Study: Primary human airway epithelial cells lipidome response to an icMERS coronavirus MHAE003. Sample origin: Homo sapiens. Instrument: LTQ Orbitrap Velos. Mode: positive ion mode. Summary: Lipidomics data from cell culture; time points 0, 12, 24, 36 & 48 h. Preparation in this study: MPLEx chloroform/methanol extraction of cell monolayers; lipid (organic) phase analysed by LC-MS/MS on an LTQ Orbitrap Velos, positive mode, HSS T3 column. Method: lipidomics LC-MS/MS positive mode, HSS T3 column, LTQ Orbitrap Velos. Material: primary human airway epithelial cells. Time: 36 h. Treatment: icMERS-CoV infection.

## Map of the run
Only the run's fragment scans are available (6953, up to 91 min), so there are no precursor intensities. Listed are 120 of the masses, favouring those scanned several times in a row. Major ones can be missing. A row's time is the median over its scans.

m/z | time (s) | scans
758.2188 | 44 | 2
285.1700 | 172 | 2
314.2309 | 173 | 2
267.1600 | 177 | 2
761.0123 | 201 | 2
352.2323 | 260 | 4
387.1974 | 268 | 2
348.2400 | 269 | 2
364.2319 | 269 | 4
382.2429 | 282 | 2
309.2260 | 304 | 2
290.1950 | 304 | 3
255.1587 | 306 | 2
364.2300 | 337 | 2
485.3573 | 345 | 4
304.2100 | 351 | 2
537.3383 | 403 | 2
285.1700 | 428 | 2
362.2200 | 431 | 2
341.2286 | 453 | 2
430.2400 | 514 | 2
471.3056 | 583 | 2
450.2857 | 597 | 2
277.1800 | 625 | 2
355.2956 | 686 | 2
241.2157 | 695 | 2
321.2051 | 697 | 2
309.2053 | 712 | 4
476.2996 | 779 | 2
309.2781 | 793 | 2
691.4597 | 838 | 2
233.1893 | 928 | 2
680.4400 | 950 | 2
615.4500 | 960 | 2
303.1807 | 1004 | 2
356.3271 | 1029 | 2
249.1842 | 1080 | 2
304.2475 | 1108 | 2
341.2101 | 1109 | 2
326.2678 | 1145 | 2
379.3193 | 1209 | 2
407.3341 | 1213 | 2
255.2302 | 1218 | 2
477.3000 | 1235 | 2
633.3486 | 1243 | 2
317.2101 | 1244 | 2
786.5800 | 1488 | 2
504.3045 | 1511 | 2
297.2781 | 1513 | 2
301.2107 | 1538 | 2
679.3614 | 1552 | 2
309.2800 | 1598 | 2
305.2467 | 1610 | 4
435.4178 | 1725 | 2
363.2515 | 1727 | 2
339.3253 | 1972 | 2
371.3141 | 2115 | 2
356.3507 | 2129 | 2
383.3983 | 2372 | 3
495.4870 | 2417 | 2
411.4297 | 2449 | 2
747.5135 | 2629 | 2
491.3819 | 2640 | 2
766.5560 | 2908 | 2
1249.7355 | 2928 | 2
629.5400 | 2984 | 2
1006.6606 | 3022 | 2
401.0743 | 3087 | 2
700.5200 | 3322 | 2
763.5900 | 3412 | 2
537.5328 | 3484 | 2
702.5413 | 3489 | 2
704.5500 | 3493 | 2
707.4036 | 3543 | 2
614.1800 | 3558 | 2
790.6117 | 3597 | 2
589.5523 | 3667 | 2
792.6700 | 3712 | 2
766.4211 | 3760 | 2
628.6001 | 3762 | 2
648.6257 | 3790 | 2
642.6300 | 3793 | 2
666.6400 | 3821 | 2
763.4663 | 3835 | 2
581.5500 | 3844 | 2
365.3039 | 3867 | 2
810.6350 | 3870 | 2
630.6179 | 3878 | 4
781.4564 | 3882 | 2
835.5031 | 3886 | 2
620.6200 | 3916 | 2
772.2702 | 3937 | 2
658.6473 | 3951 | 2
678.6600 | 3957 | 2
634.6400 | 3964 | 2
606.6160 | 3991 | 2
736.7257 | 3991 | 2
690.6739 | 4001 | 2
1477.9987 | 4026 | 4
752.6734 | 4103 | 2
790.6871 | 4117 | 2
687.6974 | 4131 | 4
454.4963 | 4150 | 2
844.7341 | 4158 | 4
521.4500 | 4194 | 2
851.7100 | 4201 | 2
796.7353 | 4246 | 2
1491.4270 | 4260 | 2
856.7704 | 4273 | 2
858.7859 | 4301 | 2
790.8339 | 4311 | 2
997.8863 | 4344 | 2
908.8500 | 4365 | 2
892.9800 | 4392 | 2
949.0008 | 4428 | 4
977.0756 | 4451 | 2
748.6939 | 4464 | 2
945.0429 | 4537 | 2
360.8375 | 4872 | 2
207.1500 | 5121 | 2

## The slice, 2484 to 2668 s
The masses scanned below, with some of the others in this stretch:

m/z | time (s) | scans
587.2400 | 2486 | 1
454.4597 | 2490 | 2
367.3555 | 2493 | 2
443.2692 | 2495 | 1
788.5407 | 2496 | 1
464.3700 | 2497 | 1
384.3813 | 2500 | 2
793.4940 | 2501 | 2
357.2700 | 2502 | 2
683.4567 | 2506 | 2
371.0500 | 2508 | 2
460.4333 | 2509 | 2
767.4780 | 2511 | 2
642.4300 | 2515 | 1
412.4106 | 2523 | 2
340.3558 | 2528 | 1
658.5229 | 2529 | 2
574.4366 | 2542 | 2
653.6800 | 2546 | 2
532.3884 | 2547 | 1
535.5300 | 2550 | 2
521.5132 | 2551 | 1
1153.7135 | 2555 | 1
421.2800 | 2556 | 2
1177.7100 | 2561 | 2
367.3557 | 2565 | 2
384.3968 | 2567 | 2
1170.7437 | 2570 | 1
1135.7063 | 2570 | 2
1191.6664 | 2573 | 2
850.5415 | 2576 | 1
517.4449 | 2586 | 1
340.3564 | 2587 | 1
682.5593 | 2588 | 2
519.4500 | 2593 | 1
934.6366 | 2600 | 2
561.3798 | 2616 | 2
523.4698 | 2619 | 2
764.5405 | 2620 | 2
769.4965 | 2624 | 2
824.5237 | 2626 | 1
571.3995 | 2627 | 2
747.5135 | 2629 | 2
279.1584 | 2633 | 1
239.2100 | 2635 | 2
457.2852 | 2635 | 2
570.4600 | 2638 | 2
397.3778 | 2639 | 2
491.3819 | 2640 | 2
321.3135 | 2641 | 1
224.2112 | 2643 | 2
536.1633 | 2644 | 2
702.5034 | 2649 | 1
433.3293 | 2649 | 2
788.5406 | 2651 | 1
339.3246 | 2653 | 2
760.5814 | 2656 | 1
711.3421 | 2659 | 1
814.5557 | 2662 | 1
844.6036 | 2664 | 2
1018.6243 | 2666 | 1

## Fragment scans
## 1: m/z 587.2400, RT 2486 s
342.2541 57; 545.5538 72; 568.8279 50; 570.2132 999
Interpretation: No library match. Formula candidates: C30H39N2O8S+, score 0.23; C33H36ClN4O4+, score 0.09. Losses from the precursor: NH3 to 570.2132.

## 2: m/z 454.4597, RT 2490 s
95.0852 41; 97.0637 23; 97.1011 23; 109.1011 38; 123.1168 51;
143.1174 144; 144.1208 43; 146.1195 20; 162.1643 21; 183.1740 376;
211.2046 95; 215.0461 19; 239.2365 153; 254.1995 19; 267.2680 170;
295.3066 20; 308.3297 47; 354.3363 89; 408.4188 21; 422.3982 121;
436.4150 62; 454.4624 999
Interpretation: Best ion formula, uncertain: C29H60NO2+. Another ion of the same compound would help confirm this.
Assigned peaks:
- 454.4624 precursor
- 408.4188 C27H54NO+ (C2H6O lost)
- 354.3363 C22H44NO2+
- 308.3297 C21H42N+
- 267.2680 C18H35O+
- 239.2365 C16H31O+
- 211.2046 C14H27O+
- 183.1740 C12H23O+
- 123.1168 C9H15+
- 109.1011 C8H13+
- 97.1011 C7H13+
- 97.0637 C6H9O+
- 95.0852 C7H11+

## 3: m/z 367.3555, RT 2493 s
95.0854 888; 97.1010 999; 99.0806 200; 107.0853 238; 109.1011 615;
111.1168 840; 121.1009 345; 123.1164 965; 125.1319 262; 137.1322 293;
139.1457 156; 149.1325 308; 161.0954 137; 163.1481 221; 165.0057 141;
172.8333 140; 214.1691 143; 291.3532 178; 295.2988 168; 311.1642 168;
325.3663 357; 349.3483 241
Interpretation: Likely formula C24H46O2 ([M+H]+, ion C24H47O2+).
Assigned peaks:
- 295.2988 C20H39O+ (C4H8O lost)
- 163.1481 C12H19+
- 149.1325 C11H17+
- 137.1322 C10H17+
- 125.1319 C9H17+
- 123.1164 C9H15+
- 121.1009 C9H13+
- 111.1168 C8H15+
- 109.1011 C8H13+
- 107.0853 C8H11+
- 99.0806 C6H11O+
- 97.1010 C7H13+
- 95.0854 C7H11+

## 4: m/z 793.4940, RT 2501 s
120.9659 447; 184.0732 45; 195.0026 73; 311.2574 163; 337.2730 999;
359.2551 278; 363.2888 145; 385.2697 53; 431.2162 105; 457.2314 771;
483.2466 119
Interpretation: Best ion formula, uncertain: C42H75NaO10P+.
Assigned peaks:
- 483.2466 C23H41NaO7P+
- 457.2314 C21H39NaO7P+
- 431.2162 C19H37NaO7P+
- 363.2888 C23H39O3+
- 359.2551 C21H36NaO3+
- 337.2730 C21H37O3+
- 311.2574 C19H35O3+
- 195.0026 C3H9NaO6P+

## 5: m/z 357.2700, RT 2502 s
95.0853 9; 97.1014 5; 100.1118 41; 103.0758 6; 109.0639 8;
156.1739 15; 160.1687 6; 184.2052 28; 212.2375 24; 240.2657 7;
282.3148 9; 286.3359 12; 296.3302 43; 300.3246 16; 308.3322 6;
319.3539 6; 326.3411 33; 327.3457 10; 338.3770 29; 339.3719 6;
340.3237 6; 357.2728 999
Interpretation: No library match. Formula: undetermined. By mass alone: 160.1687 C9H22NO+, 156.1739 C10H22N+, 103.0758 C5H11O2+, 100.1118 C6H14N+, 97.1014 C7H13+, 95.0853 C7H11+.

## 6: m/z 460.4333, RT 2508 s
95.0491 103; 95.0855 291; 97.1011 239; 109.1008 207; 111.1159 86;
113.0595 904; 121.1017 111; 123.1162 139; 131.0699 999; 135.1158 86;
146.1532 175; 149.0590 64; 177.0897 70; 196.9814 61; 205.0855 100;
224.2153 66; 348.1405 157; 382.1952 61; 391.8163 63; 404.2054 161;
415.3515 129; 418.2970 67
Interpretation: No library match. Formula candidates: C27H58NO4+, score 0.71. Under C27H58NO4+: fragment formulas: 135.1158 C10H15+, 131.0699 C6H11O3+, 123.1162 C9H15+, 121.1017 C9H13+, 113.0595 C6H9O2+, 111.1159 C8H15+, 109.1008 C8H13+, 97.1011 C7H13+, 95.0855 C7H11+, 95.0491 C6H7O+.

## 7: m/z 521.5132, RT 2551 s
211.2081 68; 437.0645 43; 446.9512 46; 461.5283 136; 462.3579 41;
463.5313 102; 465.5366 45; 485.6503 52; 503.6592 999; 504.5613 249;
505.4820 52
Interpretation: Reads as inorganic or metal-containing ion.

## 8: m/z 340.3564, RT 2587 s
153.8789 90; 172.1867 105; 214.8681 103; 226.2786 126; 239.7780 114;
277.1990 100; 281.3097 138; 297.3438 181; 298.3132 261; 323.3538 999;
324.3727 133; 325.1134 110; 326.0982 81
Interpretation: Best ion formula, uncertain: C22H46NO+.

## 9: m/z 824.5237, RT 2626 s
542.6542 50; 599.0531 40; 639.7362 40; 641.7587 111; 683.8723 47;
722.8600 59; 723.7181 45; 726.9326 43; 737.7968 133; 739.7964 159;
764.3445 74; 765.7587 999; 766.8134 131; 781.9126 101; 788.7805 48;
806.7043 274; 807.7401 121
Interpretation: Best ion formula, uncertain: C41H79NO13P+. Another ion of the same compound would help confirm this. Much of the strong signal is not assigned to this ion.

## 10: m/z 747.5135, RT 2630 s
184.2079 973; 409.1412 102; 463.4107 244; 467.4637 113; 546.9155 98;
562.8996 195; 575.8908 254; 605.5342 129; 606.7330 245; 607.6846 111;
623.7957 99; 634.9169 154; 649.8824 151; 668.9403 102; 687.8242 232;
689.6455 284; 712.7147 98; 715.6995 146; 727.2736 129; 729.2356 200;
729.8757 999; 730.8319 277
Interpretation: Best ion formula, uncertain: C40H76O10P+. Another ion of the same compound would help confirm this.

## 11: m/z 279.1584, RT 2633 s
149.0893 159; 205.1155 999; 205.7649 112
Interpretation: Best ion formula, uncertain: C16H23O4+. This scan alone may not settle the call. Much of the strong signal is not assigned to this ion.

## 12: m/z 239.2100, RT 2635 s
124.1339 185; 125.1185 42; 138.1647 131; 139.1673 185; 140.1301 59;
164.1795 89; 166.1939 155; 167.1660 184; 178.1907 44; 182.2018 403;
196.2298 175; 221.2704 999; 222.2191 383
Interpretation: The ion is C14H27N2O+. This scan alone may not settle the call. Much of the strong signal is not assigned to this ion.

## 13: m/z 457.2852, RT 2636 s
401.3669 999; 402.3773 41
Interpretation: Best ion formula, uncertain: C28H42O3P+. This scan alone may not settle the call. Much of the strong signal is not assigned to this ion.

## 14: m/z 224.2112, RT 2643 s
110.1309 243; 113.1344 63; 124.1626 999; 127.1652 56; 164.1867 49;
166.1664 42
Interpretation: The ion is C13H26N3+. This scan alone may not settle the call. Much of the strong signal is not assigned to this ion.

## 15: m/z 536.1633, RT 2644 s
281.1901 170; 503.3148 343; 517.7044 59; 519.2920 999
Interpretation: Reads as siloxane background ion. This scan alone may not settle the call.

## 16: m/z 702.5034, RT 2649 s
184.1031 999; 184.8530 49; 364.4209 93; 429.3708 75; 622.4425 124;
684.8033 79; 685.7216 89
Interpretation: The ion is C38H73NO8P+. This scan alone may not settle the call. Much of the strong signal is not assigned to this ion.

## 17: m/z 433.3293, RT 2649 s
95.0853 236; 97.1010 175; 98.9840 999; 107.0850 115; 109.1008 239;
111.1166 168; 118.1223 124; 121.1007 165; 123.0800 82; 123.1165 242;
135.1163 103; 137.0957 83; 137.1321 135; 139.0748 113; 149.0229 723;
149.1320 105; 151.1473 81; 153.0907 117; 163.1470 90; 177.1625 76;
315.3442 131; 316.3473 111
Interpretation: Best ion formula, uncertain: C27H45O4+.
Assigned peaks:
- 177.1625 C13H21+
- 163.1470 C12H19+
- 153.0907 C9H13O2+
- 151.1473 C11H19+
- 149.1320 C11H17+
- 149.0229 C8H5O3+
- 139.0748 C8H11O2+
- 137.1321 C10H17+
- 137.0957 C9H13O+
- 135.1163 C10H15+
- 123.1165 C9H15+
- 123.0800 C8H11O+
- 121.1007 C9H13+
- 111.1166 C8H15+
- 109.1008 C8H13+
- 107.0850 C8H11+
- 97.1010 C7H13+
- 95.0853 C7H11+

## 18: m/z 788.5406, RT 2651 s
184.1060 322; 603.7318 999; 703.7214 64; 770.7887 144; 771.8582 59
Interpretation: Best ion formula, uncertain: C42H79NO10P+. Much of the strong signal is not assigned to this ion.

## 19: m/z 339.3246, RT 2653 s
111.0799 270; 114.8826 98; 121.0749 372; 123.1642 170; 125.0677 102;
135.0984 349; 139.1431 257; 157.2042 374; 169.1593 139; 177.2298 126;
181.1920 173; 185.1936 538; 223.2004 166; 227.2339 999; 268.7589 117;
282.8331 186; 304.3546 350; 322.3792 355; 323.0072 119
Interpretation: The ion is C22H43O2+. This scan alone may not settle the call. Much of the strong signal is not assigned to this ion.

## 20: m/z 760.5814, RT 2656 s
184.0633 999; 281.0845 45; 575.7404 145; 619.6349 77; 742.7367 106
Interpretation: Best ion formula, uncertain: C42H83NO8P+. This scan alone may not settle the call.

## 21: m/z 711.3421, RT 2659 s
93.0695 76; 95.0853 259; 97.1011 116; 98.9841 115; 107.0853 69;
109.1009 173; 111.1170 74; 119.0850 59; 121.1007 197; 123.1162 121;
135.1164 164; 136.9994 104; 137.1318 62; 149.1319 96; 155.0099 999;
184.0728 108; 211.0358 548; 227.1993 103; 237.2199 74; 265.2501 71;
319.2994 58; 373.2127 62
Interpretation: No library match. Formula: undetermined. By mass alone: 149.1319 C11H17+, 137.1318 C10H17+, 135.1164 C10H15+, 123.1162 C9H15+, 121.1007 C9H13+, 119.0850 C9H11+, 111.1170 C8H15+, 109.1009 C8H13+, 107.0853 C8H11+, 97.1011 C7H13+, 95.0853 C7H11+, 93.0695 C7H9+.

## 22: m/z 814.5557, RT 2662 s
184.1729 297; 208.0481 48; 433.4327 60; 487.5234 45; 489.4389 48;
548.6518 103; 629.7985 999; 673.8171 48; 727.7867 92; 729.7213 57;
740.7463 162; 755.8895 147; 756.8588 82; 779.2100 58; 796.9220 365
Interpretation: Best ion formula, uncertain: C44H81NO10P+. Much of the strong signal is not assigned to this ion.

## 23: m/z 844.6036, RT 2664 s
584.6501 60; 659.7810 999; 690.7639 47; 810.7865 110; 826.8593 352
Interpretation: Best ion formula, uncertain: C46H87NO10P+. This scan alone may not settle the call. Much of the strong signal is not assigned to this ion.

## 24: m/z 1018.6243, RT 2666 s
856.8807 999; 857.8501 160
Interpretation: Best ion formula, uncertain: C50H93NNaO18+. This scan alone may not settle the call.

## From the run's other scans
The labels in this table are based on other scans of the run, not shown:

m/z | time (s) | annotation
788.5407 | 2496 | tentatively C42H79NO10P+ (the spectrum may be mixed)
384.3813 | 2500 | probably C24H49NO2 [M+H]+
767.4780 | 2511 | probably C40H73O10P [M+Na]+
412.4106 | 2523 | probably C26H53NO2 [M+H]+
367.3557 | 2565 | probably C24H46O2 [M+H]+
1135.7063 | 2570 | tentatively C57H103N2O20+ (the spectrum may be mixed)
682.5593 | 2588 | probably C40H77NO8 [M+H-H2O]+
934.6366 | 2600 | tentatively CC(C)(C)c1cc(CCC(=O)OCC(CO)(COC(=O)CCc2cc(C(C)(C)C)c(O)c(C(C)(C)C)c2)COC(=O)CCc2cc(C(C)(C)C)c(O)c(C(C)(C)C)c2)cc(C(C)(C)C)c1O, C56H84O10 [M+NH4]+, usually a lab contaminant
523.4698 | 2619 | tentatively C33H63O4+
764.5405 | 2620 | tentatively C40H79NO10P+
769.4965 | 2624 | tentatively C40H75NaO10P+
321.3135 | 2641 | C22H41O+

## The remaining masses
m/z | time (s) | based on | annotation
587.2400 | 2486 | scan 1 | unknown
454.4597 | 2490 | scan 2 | tentatively C29H60NO2+
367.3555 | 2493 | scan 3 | probably C24H46O2 [M+H]+
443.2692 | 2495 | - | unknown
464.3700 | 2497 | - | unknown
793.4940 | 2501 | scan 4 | tentatively C42H75NaO10P+
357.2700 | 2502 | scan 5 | unknown
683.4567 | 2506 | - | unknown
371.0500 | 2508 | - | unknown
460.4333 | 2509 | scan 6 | unknown
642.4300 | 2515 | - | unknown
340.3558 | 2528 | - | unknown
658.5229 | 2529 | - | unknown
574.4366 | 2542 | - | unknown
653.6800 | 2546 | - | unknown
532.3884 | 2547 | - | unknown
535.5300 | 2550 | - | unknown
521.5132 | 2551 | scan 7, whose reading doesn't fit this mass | unknown
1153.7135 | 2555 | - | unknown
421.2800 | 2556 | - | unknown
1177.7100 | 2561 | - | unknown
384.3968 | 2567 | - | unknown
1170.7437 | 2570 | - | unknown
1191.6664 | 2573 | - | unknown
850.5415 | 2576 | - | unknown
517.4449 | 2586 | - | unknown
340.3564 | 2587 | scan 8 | tentatively C22H46NO+
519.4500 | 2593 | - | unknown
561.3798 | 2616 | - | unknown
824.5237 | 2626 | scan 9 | tentatively C41H79NO13P+ (the spectrum may be mixed)
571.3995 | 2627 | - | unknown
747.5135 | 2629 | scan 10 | tentatively C40H76O10P+
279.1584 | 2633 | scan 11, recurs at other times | tentatively C16H23O4+ (the spectrum may be mixed) (perhaps background, or a peak's tail)
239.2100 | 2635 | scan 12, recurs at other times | probably C14H27N2O+ (the spectrum may be mixed) (perhaps background, or a peak's tail)
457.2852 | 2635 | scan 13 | tentatively C28H42O3P+ (the spectrum may be mixed)
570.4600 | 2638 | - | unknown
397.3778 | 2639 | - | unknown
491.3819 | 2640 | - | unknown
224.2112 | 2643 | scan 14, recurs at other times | probably C13H26N3+ (the spectrum may be mixed) (perhaps background, or a peak's tail)
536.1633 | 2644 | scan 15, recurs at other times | probably a siloxane background ion (perhaps background, or a peak's tail)
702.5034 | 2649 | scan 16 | probably C38H73NO8P+ (the spectrum may be mixed)
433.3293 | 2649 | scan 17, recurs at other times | tentatively C27H45O4+ (perhaps background, or a peak's tail)
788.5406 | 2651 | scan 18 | tentatively C42H79NO10P+ (the spectrum may be mixed)
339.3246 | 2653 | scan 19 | probably C22H43O2+ (the spectrum may be mixed)
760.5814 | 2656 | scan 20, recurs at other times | tentatively C42H83NO8P+ (perhaps background, or a peak's tail)
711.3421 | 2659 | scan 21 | unknown
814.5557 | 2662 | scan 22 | tentatively C44H81NO10P+ (the spectrum may be mixed)
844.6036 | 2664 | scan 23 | tentatively C46H87NO10P+ (the spectrum may be mixed)
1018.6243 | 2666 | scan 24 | tentatively C50H93NNaO18+